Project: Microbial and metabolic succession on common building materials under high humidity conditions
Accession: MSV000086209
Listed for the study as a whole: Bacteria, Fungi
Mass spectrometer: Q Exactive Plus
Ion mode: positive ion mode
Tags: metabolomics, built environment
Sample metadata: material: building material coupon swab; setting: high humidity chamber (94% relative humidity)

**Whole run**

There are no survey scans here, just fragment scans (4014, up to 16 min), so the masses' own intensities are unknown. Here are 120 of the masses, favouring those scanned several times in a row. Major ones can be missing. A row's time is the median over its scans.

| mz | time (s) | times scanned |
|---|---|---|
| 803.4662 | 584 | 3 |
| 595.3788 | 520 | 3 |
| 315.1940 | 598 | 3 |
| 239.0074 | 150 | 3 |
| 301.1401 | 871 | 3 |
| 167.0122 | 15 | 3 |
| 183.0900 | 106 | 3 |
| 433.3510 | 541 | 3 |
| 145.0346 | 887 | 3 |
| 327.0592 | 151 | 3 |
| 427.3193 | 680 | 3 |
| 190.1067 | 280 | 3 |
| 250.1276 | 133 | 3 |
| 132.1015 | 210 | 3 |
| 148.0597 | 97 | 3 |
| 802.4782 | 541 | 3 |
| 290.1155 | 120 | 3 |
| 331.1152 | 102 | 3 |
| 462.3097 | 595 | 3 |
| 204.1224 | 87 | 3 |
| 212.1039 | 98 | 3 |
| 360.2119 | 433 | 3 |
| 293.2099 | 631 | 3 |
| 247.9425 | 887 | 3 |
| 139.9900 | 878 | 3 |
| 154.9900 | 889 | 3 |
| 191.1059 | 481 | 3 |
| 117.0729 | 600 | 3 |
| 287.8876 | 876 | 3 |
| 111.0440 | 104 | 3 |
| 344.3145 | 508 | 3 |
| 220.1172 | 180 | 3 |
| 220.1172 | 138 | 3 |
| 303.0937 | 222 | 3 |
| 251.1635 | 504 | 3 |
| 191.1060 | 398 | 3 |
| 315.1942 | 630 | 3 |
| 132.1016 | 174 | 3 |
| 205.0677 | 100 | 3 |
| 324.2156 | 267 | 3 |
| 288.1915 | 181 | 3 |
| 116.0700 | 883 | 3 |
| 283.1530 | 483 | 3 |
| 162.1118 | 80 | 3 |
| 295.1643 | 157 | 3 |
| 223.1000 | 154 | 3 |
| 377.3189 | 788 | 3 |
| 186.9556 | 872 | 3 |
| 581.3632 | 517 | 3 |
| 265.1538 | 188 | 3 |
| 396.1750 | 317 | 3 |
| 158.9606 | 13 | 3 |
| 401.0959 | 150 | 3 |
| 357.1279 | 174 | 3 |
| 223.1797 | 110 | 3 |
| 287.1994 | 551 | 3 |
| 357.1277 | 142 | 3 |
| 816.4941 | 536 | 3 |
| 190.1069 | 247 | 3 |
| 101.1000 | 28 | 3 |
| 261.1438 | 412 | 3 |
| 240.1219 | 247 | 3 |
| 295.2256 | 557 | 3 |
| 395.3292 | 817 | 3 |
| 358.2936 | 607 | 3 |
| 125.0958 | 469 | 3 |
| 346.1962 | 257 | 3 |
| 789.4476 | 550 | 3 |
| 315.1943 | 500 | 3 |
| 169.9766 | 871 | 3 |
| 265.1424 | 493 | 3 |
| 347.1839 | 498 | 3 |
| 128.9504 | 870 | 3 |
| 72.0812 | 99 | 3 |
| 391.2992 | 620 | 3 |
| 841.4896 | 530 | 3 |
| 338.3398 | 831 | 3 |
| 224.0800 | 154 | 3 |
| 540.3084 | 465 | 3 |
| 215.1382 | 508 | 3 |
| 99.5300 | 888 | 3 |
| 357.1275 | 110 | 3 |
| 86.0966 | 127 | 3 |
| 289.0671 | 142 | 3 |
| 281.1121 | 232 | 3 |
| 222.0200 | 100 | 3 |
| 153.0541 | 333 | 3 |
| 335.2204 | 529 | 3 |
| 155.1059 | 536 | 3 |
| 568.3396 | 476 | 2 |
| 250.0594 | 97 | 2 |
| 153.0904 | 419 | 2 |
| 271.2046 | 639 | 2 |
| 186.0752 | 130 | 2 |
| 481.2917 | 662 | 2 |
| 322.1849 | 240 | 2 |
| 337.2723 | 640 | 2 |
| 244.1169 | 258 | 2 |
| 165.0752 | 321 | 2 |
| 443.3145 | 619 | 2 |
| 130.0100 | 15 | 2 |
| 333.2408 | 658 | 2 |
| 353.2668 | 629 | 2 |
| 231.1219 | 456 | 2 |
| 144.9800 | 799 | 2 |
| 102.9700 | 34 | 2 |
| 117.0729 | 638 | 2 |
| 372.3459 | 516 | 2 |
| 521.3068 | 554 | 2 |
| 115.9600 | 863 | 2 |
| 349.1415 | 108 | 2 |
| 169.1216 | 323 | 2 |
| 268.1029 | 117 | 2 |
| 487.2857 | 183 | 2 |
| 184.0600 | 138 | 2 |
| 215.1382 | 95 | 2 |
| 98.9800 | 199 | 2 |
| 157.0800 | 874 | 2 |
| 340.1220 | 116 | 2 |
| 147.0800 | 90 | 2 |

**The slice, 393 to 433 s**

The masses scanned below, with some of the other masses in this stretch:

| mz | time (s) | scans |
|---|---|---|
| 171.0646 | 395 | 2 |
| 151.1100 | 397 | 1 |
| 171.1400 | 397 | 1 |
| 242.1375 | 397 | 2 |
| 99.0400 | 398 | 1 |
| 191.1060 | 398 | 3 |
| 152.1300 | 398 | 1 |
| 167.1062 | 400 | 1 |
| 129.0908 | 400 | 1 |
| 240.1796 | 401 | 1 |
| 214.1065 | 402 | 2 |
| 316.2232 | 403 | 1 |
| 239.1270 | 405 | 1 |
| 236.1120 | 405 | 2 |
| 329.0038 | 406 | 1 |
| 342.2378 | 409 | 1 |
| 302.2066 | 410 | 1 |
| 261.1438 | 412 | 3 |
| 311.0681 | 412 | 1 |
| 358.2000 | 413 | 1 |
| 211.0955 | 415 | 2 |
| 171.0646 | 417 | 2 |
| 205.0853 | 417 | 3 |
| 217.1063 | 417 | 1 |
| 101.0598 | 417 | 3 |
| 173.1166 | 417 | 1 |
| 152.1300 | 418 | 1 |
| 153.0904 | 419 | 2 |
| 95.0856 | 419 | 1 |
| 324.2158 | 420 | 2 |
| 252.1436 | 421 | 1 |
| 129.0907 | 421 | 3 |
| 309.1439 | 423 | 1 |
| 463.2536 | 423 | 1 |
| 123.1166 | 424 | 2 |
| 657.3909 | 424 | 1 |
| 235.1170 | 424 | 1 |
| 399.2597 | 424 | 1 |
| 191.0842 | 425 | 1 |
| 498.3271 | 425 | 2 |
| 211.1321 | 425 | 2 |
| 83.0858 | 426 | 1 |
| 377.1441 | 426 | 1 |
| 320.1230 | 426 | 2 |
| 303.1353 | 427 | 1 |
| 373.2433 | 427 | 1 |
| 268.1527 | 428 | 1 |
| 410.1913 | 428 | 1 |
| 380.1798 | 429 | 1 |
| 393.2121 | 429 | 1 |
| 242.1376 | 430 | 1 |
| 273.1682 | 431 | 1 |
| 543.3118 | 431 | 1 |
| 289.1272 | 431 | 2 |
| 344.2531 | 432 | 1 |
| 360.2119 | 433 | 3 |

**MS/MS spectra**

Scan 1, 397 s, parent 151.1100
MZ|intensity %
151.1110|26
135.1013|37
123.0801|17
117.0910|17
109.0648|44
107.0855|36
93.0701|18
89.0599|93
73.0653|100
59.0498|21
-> Peaks explained: 109.0648 C7H9O+, 107.0855 C8H11+, 73.0653 C4H9O+. The ion is C10H15O+.

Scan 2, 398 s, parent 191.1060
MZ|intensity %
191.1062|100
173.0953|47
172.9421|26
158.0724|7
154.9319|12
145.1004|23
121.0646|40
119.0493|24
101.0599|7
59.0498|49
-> The ion is C12H15O2+.

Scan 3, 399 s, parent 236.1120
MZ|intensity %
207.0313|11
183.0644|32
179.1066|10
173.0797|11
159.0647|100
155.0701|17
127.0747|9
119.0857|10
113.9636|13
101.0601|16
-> Ion C9H18NO6+, likely [M+NH4]+ of C9H14O6; structure open.
Structure candidates for C9H14O6 [M+NH4]+, most likely first: triacetin, CC(=O)OCC(COC(C)=O)OC(C)=O, p=22% | 3-acetyl-3-(2,2,2-trihydroxyethyl)pentane-2,4-dione, CC(=O)C(CC(O)(O)O)(C(C)=O)C(C)=O, p=3% | none of these, p=75%

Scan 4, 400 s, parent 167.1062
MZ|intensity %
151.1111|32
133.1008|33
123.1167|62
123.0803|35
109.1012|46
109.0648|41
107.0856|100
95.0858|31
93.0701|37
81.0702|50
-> Ion C10H15O2+, likely [M+H]+ of C10H14O2; structure open.
Structure candidates for C10H14O2 [M+H]+, most likely first: Nepetalactone, CC1=COC(=O)C2C(C)CCC12, p=7% | Wine lactone, CC1=CC2OC(=O)C(C)C2CC1, p=4% | none of these, p=89%

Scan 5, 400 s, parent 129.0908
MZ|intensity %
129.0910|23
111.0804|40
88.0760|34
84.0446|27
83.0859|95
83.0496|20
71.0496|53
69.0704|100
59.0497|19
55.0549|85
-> Assigned product ions: 83.0859 C6H11+, 69.0704 C5H9+, 55.0549 C4H7+. Ion C7H13O2+, likely [M+H]+ of C7H12O2; structure open.

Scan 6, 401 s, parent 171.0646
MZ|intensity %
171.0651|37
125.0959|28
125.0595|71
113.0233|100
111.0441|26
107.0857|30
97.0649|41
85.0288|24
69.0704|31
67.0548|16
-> Ion C8H11O4+, likely [M+H]+ of C8H10O4; structure open.

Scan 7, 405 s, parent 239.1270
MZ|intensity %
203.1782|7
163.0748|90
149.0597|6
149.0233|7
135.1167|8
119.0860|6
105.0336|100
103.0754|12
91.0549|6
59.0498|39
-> Fragments: 163.0748 C10H11O2+, 105.0336 C7H5O+, 103.0754 C5H11O2+, 59.0498 C3H7O+. Ion C13H19O4+, likely [M+H]+ of C13H18O4; structure open.
Structure candidates for C13H18O4 [M+H]+, most likely first: 2-[2-(2-methoxyethoxy)ethoxy]-1-phenylethanone, COCCOCCOCC(=O)c1ccccc1, p=14% | 1-(2-hydroxypropoxy)propan-2-yl benzoate, CC(O)COCC(C)OC(=O)c1ccccc1, p=9% | none of these, p=77%

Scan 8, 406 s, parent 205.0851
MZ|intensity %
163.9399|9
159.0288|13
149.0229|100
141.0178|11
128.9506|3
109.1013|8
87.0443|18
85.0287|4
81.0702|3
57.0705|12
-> Assigned product ions: 149.0229 C8H5O3+, 87.0443 C4H7O2+, 85.0287 C4H5O2+, 57.0705 C4H9+. The ion is C12H13O3+.

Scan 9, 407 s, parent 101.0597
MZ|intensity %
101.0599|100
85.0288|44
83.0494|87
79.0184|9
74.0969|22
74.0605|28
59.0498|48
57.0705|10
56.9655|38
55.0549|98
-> Ion C5H9O2+, likely [M+H]+ of C5H8O2; structure open.
Structure candidates for C5H8O2 [M+H]+, most likely first: Acetylacetone, CC(=O)CC(C)=O, p=19% | 4-Oxopentanal, CC(=O)CCC=O, p=10% | Glutaraldehyde, O=CCCCC=O, p=9% | none of these, p=62%

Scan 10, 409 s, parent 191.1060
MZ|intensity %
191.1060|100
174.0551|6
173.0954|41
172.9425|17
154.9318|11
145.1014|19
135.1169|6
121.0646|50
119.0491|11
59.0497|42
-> The ion is C12H15O2+.

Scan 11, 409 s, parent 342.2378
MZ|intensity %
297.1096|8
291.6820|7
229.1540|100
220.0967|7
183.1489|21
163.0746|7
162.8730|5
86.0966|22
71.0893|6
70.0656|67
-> Assigned ions: 229.1540 C11H21N2O3+, 86.0966 C5H12N+, 70.0656 C4H8N+. diprotin A, CCC(C)C(N)C(=O)N1CCCC1C(=O)NC(C(=O)O)C(C)CC or a close isomer (C17H31N3O4, [M+H]+). Class: Carboxylic acids and derivatives.
Structure candidates for C17H31N3O4 [M+H]+, most likely first: diprotin A, CCC(C)C(N)C(=O)N1CCCC1C(=O)NC(C(=O)O)C(C)CC, p=15% | Leu-Pro-Ile, CCC(C)C(NC(=O)C1CCCN1C(=O)C(N)CC(C)C)C(=O)O, p=4% | Ile-Pro-Leu, CCC(C)C(N)C(=O)N1CCCC1C(=O)NC(CC(C)C)C(=O)O, p=4% | none of these, p=77%

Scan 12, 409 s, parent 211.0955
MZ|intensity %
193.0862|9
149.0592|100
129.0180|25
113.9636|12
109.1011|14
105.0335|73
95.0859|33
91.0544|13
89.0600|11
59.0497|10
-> Ion C11H15O4+, likely [M+H]+ of C11H14O4; structure open. Class: Benzene and substituted derivatives.
Structure candidates for C11H14O4 [M+H]+, most likely first: 2-(2-Hydroxyethoxy)ethyl benzoate, O=C(OCCOCCO)c1ccccc1, p=29% | none of these, p=71%

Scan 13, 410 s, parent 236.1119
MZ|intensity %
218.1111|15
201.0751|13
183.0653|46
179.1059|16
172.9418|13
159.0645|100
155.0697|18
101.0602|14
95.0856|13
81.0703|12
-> The ion is C9H18NO6+.

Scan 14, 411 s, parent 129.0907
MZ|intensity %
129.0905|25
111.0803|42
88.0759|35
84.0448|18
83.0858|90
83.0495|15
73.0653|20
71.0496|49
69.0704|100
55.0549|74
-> Ion C7H13O2+, likely [M+H]+ of C7H12O2; structure open.

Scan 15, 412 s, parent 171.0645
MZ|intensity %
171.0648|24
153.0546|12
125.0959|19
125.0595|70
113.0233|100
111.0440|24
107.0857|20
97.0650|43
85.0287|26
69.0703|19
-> The ion is C8H11O4+.

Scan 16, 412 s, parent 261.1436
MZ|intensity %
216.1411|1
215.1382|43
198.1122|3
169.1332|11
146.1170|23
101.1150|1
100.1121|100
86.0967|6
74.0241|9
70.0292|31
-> Ion C11H21N2O5+, likely [M+H]+ of C11H20N2O5; structure open.

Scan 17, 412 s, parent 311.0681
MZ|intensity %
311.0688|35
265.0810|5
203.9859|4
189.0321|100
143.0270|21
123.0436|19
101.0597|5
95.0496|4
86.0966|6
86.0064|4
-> Assigned ions: 189.0321 C6H9N2O3S+, 143.0270 C5H7N2OS+, 123.0436 C7H7O2+, 101.0597 C5H9O2+. Best ion formula, uncertain: C13H15N2O5S+.
Structure candidates for C13H14N2O5S [M+H]+, most likely first: CC(CS(C)=O)n1c(=O)c(=O)[nH]c2cccc(C(=O)O)c21, p=19% | none of these, p=81%

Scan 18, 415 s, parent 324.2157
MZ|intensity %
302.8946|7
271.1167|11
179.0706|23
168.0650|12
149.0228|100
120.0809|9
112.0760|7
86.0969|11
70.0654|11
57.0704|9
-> The ion is C18H30NO4+. Class: Benzene and substituted derivatives.

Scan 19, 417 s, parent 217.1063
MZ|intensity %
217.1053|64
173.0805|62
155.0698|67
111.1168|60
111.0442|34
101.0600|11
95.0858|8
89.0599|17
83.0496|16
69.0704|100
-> The ion is C10H17O5+.

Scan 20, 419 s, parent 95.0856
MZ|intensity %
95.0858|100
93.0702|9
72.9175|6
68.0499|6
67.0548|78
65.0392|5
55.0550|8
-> The ion is C7H11+.

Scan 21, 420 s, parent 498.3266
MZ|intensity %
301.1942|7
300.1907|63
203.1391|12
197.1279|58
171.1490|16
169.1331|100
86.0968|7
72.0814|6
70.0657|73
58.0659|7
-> Ion C24H44N5O6+, likely [M+H]+ of C24H43N5O6; structure open. Class: Polypeptides.

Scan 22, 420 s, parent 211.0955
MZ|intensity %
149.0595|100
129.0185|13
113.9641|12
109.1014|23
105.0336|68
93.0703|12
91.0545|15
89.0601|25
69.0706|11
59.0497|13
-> Ion C11H15O4+, likely [M+H]+ of C11H14O4; structure open. Class: Benzene and substituted derivatives.
Structure candidates for C11H14O4 [M+H]+, most likely first: 2-(2-Hydroxyethoxy)ethyl benzoate, O=C(OCCOCCO)c1ccccc1, p=44% | none of these, p=56%

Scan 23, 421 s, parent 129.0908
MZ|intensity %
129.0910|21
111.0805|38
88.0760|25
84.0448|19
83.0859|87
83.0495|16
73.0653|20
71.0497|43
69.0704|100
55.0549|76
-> Fragments: 83.0859 C6H11+, 69.0704 C5H9+, 55.0549 C4H7+. Ion C7H13O2+, likely [M+H]+ of C7H12O2; structure open.

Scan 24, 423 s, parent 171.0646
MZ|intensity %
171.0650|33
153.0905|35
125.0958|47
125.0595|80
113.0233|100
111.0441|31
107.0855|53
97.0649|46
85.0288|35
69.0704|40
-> Ion C8H11O4+, likely [M+H]+ of C8H10O4; structure open.

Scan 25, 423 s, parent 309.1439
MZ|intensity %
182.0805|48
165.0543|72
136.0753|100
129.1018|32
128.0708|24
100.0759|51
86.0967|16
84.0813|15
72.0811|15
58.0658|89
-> Ion C15H21N2O5+, likely [M+H]+ of C15H20N2O5; structure open. Class: Carboxylic acids and derivatives.
Structure candidates for C15H20N2O5 [M+H]+, most likely first: CNC(CCC=O)C(=O)NC(Cc1ccc(O)cc1)C(=O)O, p=10% | CCC(=O)NC(C)C(=O)NC(Cc1ccc(O)cc1)C(=O)O (in silico), p=4% | CCC(NC(C)=O)C(=O)NC(Cc1ccc(O)cc1)C(=O)O (in silico), p=3% | none of these, p=83%

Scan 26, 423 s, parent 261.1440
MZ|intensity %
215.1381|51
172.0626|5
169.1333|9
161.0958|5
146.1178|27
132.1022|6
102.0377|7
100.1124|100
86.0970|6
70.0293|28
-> Ion C11H21N2O5+, likely [M+H]+ of C11H20N2O5; structure open.

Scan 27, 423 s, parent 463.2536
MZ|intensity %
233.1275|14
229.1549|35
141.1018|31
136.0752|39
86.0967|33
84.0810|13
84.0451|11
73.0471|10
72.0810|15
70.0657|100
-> By mass alone: 141.1018 C7H13N2O+, 86.0967 C5H12N+, 84.0810 C5H10N+, 72.0810 C4H10N+, 70.0657 C4H8N+. Often a marker: 86.0967 (leucine or isoleucine immonium), 70.0657 (proline immonium); isomers are possible. Candidate ion formulas, none certain: C23H35N4O6+, score 0.10.

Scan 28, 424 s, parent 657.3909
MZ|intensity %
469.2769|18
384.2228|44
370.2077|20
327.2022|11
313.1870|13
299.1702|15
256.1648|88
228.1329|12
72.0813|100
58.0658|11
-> By mass alone: 72.0813 C4H10N+.

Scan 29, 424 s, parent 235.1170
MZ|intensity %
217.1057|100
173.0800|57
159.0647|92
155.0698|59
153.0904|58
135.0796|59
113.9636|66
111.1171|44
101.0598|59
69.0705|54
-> By mass alone: 111.1171 C8H15+, 101.0598 C5H9O2+.

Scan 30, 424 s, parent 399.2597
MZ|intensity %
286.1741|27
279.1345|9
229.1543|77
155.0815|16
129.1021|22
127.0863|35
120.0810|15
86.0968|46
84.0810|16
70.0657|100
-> Peaks explained: 229.1543 C11H21N2O3+, 70.0657 C4H8N+. Ion C19H35N4O5+, likely [M+H]+ of C19H34N4O5; structure open. Class: Polypeptides.
Structure candidates for C19H34N4O5 [M+H]+, most likely first: CC(C)CC(N)C(=O)NCC(=O)N1CCCC1C(=O)NC(CC(C)C)C(=O)O (in silico), p=4% | CCC(C)C(NC(=O)C1CCCN1C(=O)CNC(=O)C(N)CC(C)C)C(=O)O (in silico), p=3% | CCC(C)C(N)C(=O)NCC(=O)N1CCCC1C(=O)NC(CC(C)C)C(=O)O (in silico), p=3% | none of these, p=90%

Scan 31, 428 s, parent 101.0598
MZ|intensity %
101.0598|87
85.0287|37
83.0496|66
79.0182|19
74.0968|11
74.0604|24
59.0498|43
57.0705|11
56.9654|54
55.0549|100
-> Ion C5H9O2+, likely [M+H]+ of C5H8O2; structure open.
Structure candidates for C5H8O2 [M+H]+, most likely first: Acetylacetone, CC(=O)CC(C)=O, p=35% | 4-Oxopentanal, CC(=O)CCC=O, p=10% | Glutaraldehyde, O=CCCCC=O, p=9% | none of these, p=46%

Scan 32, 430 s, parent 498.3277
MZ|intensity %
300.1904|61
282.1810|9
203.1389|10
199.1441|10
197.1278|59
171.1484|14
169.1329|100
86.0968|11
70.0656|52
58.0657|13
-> Assigned ions: 300.1904 C14H26N3O4+, 197.1278 C10H17N2O2+, 169.1329 C9H17N2O+. Ion C24H44N5O6+, likely [M+H]+ of C24H43N5O6; structure open. Class: Polypeptides.

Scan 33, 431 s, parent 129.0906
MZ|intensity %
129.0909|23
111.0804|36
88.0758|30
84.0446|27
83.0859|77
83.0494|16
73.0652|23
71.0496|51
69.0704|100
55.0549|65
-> Precursor loses H2O to 111.0804, CH2O2 to 83.0859, C2H6O to 83.0494, C2H4O2 to 69.0704. By mass alone: 111.0804 C7H11O+, 88.0758 C4H10NO+, 83.0859 C6H11+, 71.0496 C4H7O+, 69.0704 C5H9+.

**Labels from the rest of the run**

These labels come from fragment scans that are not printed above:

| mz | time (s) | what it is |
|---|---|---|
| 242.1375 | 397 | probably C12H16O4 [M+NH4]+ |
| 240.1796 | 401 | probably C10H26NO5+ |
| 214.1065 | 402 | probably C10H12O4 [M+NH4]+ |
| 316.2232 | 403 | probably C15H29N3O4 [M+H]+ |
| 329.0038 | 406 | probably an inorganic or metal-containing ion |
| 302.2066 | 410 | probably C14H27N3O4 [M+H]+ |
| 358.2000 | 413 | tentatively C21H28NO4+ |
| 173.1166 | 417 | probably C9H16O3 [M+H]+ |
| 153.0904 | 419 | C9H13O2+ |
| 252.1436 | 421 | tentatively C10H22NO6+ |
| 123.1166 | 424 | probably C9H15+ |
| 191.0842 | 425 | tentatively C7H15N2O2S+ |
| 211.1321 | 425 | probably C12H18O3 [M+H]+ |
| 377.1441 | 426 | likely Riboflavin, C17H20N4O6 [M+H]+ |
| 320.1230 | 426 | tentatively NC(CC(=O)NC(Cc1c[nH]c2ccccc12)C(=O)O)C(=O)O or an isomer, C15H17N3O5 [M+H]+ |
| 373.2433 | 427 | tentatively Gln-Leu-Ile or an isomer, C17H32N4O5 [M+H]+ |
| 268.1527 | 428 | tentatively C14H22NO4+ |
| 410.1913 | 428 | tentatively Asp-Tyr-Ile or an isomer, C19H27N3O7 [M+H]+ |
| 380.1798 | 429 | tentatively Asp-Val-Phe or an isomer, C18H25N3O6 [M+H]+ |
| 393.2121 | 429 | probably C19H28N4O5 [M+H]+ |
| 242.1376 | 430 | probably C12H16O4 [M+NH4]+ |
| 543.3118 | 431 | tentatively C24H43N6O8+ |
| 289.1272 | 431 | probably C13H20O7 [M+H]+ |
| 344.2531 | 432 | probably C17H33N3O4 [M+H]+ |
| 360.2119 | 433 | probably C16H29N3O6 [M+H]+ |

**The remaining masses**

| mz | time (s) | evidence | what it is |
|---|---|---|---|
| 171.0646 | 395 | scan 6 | probably C8H10O4 [M+H]+ |
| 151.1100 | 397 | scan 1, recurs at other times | C10H15O+ (perhaps background, or a peak's tail) |
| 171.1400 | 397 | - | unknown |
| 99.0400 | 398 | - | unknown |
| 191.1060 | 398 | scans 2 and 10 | C12H15O2+ |
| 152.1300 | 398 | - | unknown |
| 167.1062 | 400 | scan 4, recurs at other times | probably C10H14O2 [M+H]+ (perhaps background, or a peak's tail) |
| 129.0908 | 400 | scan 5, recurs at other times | probably C7H12O2 [M+H]+ (perhaps background, or a peak's tail) |
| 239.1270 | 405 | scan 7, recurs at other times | probably C13H18O4 [M+H]+ (perhaps background, or a peak's tail) |
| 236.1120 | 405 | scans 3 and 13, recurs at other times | probably C9H14O6 [M+NH4]+ (perhaps background, or a peak's tail) |
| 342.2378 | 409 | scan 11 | diprotin A or an isomer, C17H31N3O4 [M+H]+ |
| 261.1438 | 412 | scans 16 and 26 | probably C11H20N2O5 [M+H]+ |
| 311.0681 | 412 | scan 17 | tentatively C13H15N2O5S+ |
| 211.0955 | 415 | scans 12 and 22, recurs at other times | probably C11H14O4 [M+H]+ (perhaps background, or a peak's tail) |
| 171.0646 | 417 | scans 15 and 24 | probably C8H10O4 [M+H]+ |
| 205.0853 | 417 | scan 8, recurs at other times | C12H13O3+ (perhaps background, or a peak's tail) |
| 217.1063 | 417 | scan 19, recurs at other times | C10H17O5+ (perhaps background, or a peak's tail) |
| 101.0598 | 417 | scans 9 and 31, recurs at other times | probably C5H8O2 [M+H]+ (perhaps background, or a peak's tail) |
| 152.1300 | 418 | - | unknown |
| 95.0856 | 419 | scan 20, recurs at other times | C7H11+ (perhaps background, or a peak's tail) |
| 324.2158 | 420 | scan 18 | C18H30NO4+ |
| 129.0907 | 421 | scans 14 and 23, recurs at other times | probably C7H12O2 [M+H]+ (perhaps background, or a peak's tail) |
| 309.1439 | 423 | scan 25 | probably C15H20N2O5 [M+H]+ |
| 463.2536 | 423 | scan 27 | unknown |
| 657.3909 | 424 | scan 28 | unknown |
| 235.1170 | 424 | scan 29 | unknown |
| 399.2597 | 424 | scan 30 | probably C19H34N4O5 [M+H]+ |
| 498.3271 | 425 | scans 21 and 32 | probably C24H43N5O6 [M+H]+ |
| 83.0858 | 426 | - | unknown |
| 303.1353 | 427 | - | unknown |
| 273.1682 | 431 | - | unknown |